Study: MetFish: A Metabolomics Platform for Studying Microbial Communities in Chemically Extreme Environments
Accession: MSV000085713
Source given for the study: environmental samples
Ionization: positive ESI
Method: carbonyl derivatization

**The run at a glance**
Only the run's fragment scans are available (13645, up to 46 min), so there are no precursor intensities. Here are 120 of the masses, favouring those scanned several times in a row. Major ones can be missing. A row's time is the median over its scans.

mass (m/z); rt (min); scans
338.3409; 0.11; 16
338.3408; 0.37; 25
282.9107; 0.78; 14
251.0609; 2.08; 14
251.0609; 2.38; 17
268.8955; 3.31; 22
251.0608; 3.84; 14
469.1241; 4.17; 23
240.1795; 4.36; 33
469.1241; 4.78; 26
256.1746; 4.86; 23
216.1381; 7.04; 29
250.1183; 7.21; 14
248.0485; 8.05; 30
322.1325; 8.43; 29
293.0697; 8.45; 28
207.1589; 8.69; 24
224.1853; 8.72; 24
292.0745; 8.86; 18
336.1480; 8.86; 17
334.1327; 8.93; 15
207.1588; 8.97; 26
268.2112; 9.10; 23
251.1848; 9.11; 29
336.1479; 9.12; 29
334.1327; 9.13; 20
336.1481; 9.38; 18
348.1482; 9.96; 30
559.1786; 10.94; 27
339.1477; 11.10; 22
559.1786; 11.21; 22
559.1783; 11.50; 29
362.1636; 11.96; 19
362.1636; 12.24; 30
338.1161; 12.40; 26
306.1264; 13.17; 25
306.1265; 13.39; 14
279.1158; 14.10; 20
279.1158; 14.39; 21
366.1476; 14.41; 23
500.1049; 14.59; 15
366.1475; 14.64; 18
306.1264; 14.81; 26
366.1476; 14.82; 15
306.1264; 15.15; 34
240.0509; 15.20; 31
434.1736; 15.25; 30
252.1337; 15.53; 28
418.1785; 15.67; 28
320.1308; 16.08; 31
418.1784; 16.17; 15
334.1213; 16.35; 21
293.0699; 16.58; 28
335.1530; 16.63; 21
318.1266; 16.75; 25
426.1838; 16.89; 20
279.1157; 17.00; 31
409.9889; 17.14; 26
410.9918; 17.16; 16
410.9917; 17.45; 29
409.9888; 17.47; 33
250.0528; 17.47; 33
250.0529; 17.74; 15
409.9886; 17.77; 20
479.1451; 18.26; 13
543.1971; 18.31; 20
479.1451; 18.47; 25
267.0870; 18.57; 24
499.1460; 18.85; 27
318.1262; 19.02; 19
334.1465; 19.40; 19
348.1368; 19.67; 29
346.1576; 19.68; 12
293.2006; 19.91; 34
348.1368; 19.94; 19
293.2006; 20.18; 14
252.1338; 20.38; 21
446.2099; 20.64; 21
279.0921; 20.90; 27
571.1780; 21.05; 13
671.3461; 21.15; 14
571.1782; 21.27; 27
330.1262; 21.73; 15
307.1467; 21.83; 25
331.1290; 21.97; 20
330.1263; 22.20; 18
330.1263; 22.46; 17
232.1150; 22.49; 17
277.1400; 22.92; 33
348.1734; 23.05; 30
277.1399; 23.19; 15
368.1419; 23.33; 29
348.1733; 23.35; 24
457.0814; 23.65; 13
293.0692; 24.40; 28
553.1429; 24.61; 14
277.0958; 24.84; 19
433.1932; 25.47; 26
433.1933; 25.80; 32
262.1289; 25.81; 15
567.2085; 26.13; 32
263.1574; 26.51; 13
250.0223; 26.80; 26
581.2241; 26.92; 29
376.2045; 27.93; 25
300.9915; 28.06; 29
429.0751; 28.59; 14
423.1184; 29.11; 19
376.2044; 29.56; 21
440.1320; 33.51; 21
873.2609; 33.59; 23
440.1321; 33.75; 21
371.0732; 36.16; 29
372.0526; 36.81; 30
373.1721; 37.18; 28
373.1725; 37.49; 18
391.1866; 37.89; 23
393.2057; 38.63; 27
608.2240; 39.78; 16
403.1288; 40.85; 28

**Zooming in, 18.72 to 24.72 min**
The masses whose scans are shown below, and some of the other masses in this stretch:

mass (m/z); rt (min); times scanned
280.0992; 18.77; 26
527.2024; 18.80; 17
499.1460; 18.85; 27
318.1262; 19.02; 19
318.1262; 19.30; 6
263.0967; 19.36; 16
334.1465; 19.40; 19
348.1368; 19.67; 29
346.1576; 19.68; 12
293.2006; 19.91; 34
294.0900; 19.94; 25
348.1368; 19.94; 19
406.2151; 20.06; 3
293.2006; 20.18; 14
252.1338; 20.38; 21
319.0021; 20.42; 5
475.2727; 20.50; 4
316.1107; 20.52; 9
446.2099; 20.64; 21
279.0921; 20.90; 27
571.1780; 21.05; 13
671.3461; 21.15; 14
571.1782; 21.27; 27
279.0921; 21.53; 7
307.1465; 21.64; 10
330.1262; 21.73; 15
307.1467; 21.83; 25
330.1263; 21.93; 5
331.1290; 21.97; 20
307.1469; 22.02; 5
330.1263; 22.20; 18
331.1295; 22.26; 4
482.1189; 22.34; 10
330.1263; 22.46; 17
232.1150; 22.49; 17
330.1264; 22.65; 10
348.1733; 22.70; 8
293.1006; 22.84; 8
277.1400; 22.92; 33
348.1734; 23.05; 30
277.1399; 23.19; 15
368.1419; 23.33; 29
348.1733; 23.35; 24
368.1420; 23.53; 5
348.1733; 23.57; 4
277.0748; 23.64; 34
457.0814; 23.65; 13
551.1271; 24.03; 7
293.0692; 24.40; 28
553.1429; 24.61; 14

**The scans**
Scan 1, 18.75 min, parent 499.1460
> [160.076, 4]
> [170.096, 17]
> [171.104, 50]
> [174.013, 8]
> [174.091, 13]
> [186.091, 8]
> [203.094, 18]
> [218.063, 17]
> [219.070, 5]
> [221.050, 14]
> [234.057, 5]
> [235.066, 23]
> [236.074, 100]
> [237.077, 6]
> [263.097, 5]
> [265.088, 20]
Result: Best ion formula, uncertain: C24H27N4O4S2+. (p = 0.61).
Fragment ions: m/z 160.076 C10H10NO+; m/z 170.096 C12H12N+; m/z 186.091 C12H12NO+; m/z 218.063 C12H12NOS+; m/z 221.050 C9H9N4OS+; m/z 235.066 C10H11N4OS+

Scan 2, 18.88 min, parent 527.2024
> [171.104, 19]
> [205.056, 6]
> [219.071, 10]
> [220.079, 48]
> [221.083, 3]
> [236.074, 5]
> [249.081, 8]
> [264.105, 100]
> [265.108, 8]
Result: Best ion formula, uncertain: C28H35N2O4S2+. (p = 0.69)

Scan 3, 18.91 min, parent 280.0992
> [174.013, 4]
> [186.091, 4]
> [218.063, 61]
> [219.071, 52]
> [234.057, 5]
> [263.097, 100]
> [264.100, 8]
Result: Ion C14H18NO3S+, likely [M+H]+ of C14H17NO3S; structure open. (p = 0.87). Likely class: Naphthalenes.
Fragment ions: m/z 218.063 C12H12NOS+ (loss of C2H6O2); m/z 234.057 C12H12NO2S+ (loss of C2H6O)

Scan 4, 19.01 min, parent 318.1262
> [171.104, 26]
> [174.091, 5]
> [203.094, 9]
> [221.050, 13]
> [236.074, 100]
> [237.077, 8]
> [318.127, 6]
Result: Ion C16H20N3O2S+, likely [M+H]+ of C16H19N3O2S; structure open. (p = 0.90) Likely class: Naphthalenes. This scan alone may not settle the call.

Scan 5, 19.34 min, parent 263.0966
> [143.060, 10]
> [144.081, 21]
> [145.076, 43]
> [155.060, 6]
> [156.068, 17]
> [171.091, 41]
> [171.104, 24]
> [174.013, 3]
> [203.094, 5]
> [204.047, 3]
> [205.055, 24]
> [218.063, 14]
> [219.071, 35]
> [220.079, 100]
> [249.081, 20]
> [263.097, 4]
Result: Tentative formulas, best first: C12H15N4OS+ 0.29.

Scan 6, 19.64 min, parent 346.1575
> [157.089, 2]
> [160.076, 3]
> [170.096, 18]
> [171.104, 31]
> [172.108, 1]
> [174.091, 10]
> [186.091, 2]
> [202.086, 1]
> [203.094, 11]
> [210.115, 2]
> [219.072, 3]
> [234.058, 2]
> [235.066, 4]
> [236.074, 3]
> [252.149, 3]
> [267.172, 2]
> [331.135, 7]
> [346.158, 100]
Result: Ion C18H24N3O2S+, likely [M+H]+ of C18H23N3O2S; structure open. (p = 0.75).
Fragment ions: m/z 160.076 C10H10NO+ (loss of C8H14N2OS); m/z 170.096 C12H12N+ (loss of C6H12N2O2S); m/z 186.091 C12H12NO+ (loss of C6H12N2OS); m/z 202.086 C12H12NO2+ (loss of C6H12N2S); m/z 234.058 C12H12NO2S+ (loss of C6H12N2); m/z 252.149 C16H18N3+ (loss of C2H6O2S); m/z 346.158 C18H24N3O2S+ (precursor)

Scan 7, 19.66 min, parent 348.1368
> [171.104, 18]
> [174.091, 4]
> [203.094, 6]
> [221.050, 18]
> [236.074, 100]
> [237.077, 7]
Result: Ion C17H22N3O3S+, likely [M+H]+ of C17H21N3O3S; structure open. (p = 0.81)

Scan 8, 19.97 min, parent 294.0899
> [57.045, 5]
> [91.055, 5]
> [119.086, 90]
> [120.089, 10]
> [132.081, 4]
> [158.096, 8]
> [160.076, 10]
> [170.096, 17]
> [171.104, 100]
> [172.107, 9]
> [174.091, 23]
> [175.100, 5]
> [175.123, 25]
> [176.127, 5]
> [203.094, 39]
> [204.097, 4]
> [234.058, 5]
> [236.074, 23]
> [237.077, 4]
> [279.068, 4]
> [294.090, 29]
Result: Ion C13H16N3O3S+, likely [M+H]+ of C13H15N3O3S; structure open. (p = 0.96). Likely class: Naphthalenes.
Chance of each structure for C13H15N3O3S [M+H]+: CN(C)c1cccc2c(S(=O)(=O)NNC=O)cccc12 (in silico) (0.18); none of these (0.82)
Fragment ions: m/z 57.045 C2H5N2+; m/z 91.055 C7H7+; m/z 119.086 C9H11+ (loss of C4H5N3O3S); m/z 158.096 C11H12N+ (loss of C2H4N2O3S); m/z 160.076 C10H10NO+ (loss of C3H6N2O2S); m/z 170.096 C12H12N+ (loss of CH4N2O3S); m/z 175.123 C11H15N2+ (loss of C2HNO3S); m/z 234.058 C12H12NO2S+ (loss of CH4N2O); m/z 294.090 C13H16N3O3S+ (precursor)

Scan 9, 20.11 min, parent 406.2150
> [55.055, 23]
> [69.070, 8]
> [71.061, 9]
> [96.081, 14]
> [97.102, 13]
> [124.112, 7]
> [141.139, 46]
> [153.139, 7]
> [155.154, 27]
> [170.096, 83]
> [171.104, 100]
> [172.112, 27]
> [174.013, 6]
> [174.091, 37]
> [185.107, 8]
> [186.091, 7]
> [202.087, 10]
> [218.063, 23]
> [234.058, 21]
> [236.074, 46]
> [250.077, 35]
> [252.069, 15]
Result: Ion C21H32N3O3S+, likely [M+H]+ of C21H31N3O3S; structure open. (p = 0.84). Likely class: Naphthalenes.
Fragment ions: m/z 55.055 C4H7+; m/z 69.070 C5H9+; m/z 71.061 C3H7N2+; m/z 96.081 C6H10N+; m/z 97.102 C7H13+; m/z 124.112 C8H14N+; m/z 141.139 C8H17N2+; m/z 153.139 C9H17N2+; m/z 155.154 C9H19N2+; m/z 170.096 C12H12N+; m/z 172.112 C12H14N+; m/z 185.107 C12H13N2+; m/z 186.091 C12H12NO+; m/z 202.087 C12H12NO2+; m/z 234.058 C12H12NO2S+ (loss of C9H20N2O); m/z 252.069 C12H14NO3S+ (loss of C9H18N2)

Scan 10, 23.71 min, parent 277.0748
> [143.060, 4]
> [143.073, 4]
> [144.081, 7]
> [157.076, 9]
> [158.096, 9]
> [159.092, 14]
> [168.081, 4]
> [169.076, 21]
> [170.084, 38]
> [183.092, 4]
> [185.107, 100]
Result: Reads as calcium adduct ion (CaC14H13N4+). (p = 0.53)

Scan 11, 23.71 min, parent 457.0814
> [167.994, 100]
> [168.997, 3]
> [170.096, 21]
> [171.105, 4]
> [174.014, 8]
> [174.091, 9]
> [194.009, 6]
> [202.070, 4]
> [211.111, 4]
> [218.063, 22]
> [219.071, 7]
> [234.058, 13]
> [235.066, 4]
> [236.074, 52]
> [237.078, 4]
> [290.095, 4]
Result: Ion C21H21N4O2S3+, likely [M+H]+ of C21H20N4O2S3; structure open. (p = 0.88).
Chance of each structure for C21H20N4O2S3 [M+H]+: CN(C)c1cccc2c(S(=O)(=O)NN=CCSc3nc4ccccc4s3)cccc12 (in silico) (0.09); CC(=NNS(=O)(=O)c1cccc2c(N(C)C)cccc12)Sc1nc2ccccc2s1 (in silico) (0.04); none of these (0.87)
Fragment ions: m/z 167.994 C7H6NS2+; m/z 170.096 C12H12N+; m/z 211.111 C15H15O+; m/z 218.063 C12H12NOS+; m/z 219.071 C10H11N4S+; m/z 290.095 C14H16N3O2S+ (loss of C7H5NS2)

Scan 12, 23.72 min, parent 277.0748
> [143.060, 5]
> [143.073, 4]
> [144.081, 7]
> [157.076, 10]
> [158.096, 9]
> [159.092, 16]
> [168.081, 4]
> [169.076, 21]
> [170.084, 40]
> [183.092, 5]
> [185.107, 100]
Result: Reads as calcium adduct ion (CaC14H13N4+). (p = 0.53)

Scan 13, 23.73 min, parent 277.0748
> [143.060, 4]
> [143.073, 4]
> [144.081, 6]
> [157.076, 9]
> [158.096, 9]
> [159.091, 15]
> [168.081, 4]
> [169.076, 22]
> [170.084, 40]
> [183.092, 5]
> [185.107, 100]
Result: Reads as calcium adduct ion (CaC14H13N4+). (p = 0.53)

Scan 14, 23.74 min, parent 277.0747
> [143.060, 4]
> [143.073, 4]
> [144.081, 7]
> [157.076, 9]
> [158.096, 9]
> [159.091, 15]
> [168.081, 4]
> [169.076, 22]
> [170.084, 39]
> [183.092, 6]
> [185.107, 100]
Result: Reads as calcium adduct ion (CaC14H13N4+). (p = 0.53)

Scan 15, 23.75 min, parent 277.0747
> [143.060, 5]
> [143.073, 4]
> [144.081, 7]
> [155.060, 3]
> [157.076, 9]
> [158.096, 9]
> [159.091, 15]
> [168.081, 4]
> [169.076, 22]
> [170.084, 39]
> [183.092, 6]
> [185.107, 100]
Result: Reads as calcium adduct ion (CaC14H13N4+). (p = 0.53)

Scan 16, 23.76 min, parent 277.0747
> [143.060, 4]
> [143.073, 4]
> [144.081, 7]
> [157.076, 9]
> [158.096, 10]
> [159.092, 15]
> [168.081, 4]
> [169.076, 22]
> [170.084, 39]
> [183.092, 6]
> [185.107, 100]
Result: Reads as calcium adduct ion (CaC14H13N4+). (p = 0.53)

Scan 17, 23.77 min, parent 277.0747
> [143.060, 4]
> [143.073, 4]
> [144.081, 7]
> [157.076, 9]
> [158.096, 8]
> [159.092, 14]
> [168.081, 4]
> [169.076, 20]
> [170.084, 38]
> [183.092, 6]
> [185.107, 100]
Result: Reads as calcium adduct ion (CaC14H13N4+). (p = 0.53)

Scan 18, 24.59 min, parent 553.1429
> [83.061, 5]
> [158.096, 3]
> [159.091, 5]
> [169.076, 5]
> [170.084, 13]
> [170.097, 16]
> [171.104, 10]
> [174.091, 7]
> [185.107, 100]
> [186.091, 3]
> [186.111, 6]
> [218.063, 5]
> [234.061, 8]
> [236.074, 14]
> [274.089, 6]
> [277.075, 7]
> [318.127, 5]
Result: Ion C26H30N2NaO6S2+, likely [2M+Na]+ of C13H15NO3S; structure open. This ion alone may not settle the call. (p = 0.71).
Fragment ions: m/z 83.061 C4H7N2+; m/z 170.084 C8H12NO3+

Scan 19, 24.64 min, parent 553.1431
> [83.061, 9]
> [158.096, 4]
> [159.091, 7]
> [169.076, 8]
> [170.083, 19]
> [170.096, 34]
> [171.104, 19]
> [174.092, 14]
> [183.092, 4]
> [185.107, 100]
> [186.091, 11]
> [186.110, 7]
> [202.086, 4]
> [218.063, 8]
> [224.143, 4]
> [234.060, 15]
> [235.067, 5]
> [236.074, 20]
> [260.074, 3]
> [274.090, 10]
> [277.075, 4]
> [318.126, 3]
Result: Best ion formula, uncertain: C26H30N2NaO6S2+. This ion alone may not settle the call. (p = 0.70).
Fragment ions: m/z 83.061 C4H7N2+; m/z 170.083 C8H12NO3+

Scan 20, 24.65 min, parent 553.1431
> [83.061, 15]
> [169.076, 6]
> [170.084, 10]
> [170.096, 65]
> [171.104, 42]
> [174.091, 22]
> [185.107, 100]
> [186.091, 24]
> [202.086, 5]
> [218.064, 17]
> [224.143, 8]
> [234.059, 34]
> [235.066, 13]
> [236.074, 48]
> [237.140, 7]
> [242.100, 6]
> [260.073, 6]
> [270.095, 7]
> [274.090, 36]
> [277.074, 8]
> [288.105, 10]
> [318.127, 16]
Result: Best ion formula, uncertain: C26H30N2NaO6S2+. This ion alone may not settle the call. (p = 0.51).
Fragment ions: m/z 83.061 C4H7N2+; m/z 170.084 C8H12NO3+; m/z 235.066 C9H15O5S+

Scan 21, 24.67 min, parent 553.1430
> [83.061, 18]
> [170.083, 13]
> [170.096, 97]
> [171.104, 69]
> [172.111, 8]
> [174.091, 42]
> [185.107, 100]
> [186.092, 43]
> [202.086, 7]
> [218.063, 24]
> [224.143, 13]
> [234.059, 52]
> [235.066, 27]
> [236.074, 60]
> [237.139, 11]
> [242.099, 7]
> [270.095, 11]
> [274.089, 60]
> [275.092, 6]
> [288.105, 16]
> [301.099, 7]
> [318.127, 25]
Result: Best ion formula, uncertain: C26H30N2NaO6S2+. This ion alone may not settle the call. (p = 0.59).
Fragment ions: m/z 83.061 C4H7N2+; m/z 170.083 C8H12NO3+; m/z 235.066 C9H15O5S+

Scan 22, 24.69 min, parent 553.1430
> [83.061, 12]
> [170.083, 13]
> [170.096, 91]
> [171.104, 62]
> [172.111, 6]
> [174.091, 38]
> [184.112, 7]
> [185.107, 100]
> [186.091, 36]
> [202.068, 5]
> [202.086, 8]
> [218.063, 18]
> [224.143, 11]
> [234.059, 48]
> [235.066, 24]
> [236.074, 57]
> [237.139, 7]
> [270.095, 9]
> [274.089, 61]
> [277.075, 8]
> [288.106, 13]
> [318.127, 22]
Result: Best ion formula, uncertain: C26H30N2NaO6S2+. This ion alone may not settle the call. (p = 0.68).
Fragment ions: m/z 83.061 C4H7N2+; m/z 170.083 C8H12NO3+; m/z 235.066 C9H15O5S+

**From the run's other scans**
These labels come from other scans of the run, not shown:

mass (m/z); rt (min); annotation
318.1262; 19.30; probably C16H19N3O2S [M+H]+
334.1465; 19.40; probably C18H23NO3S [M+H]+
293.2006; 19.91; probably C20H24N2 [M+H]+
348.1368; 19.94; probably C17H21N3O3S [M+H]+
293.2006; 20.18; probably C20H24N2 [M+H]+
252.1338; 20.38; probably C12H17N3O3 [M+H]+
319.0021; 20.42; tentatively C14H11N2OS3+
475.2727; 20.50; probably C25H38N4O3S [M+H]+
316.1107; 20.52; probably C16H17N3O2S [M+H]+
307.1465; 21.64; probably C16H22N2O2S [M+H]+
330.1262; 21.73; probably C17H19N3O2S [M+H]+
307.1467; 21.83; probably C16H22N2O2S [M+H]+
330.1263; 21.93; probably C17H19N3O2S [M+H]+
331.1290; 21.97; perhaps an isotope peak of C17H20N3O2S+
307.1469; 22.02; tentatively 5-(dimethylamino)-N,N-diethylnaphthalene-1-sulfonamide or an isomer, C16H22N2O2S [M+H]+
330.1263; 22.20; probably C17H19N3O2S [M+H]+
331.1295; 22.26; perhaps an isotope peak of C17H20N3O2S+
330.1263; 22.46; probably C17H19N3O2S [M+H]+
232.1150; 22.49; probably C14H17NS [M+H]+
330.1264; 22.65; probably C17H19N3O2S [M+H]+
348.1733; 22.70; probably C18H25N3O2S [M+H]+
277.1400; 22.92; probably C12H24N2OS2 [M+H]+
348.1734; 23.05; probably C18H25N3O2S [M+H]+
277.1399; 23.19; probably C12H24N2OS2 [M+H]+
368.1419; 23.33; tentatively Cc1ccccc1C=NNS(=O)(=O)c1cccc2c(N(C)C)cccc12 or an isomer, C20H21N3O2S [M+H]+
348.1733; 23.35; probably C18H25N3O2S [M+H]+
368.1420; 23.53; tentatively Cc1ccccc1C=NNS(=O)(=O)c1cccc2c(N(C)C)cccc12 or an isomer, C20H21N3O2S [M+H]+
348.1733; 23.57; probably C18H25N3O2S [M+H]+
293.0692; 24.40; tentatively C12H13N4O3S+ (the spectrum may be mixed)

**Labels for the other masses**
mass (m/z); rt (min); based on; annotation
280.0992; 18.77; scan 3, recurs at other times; probably C14H17NO3S [M+H]+ (perhaps background, or a peak's tail)
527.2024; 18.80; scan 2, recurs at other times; tentatively C28H35N2O4S2+ (perhaps background, or a peak's tail)
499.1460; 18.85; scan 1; tentatively C24H27N4O4S2+
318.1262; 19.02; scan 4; probably C16H19N3O2S [M+H]+
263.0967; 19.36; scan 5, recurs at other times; unlabelled (perhaps background, or a peak's tail)
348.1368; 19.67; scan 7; probably C17H21N3O3S [M+H]+
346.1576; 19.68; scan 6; probably C18H23N3O2S [M+H]+
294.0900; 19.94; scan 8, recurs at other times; probably C13H15N3O3S [M+H]+ (perhaps background, or a peak's tail)
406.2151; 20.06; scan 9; probably C21H31N3O3S [M+H]+
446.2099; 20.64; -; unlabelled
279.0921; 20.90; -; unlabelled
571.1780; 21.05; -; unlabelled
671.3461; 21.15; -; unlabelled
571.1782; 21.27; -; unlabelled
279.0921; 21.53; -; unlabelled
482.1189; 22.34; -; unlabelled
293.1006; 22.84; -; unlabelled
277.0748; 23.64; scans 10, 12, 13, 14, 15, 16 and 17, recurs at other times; probably a calcium adduct ion (perhaps background, or a peak's tail)
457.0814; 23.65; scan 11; probably C21H20N4O2S3 [M+H]+
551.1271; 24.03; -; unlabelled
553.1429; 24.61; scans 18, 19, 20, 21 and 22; probably C13H15NO3S [2M+Na]+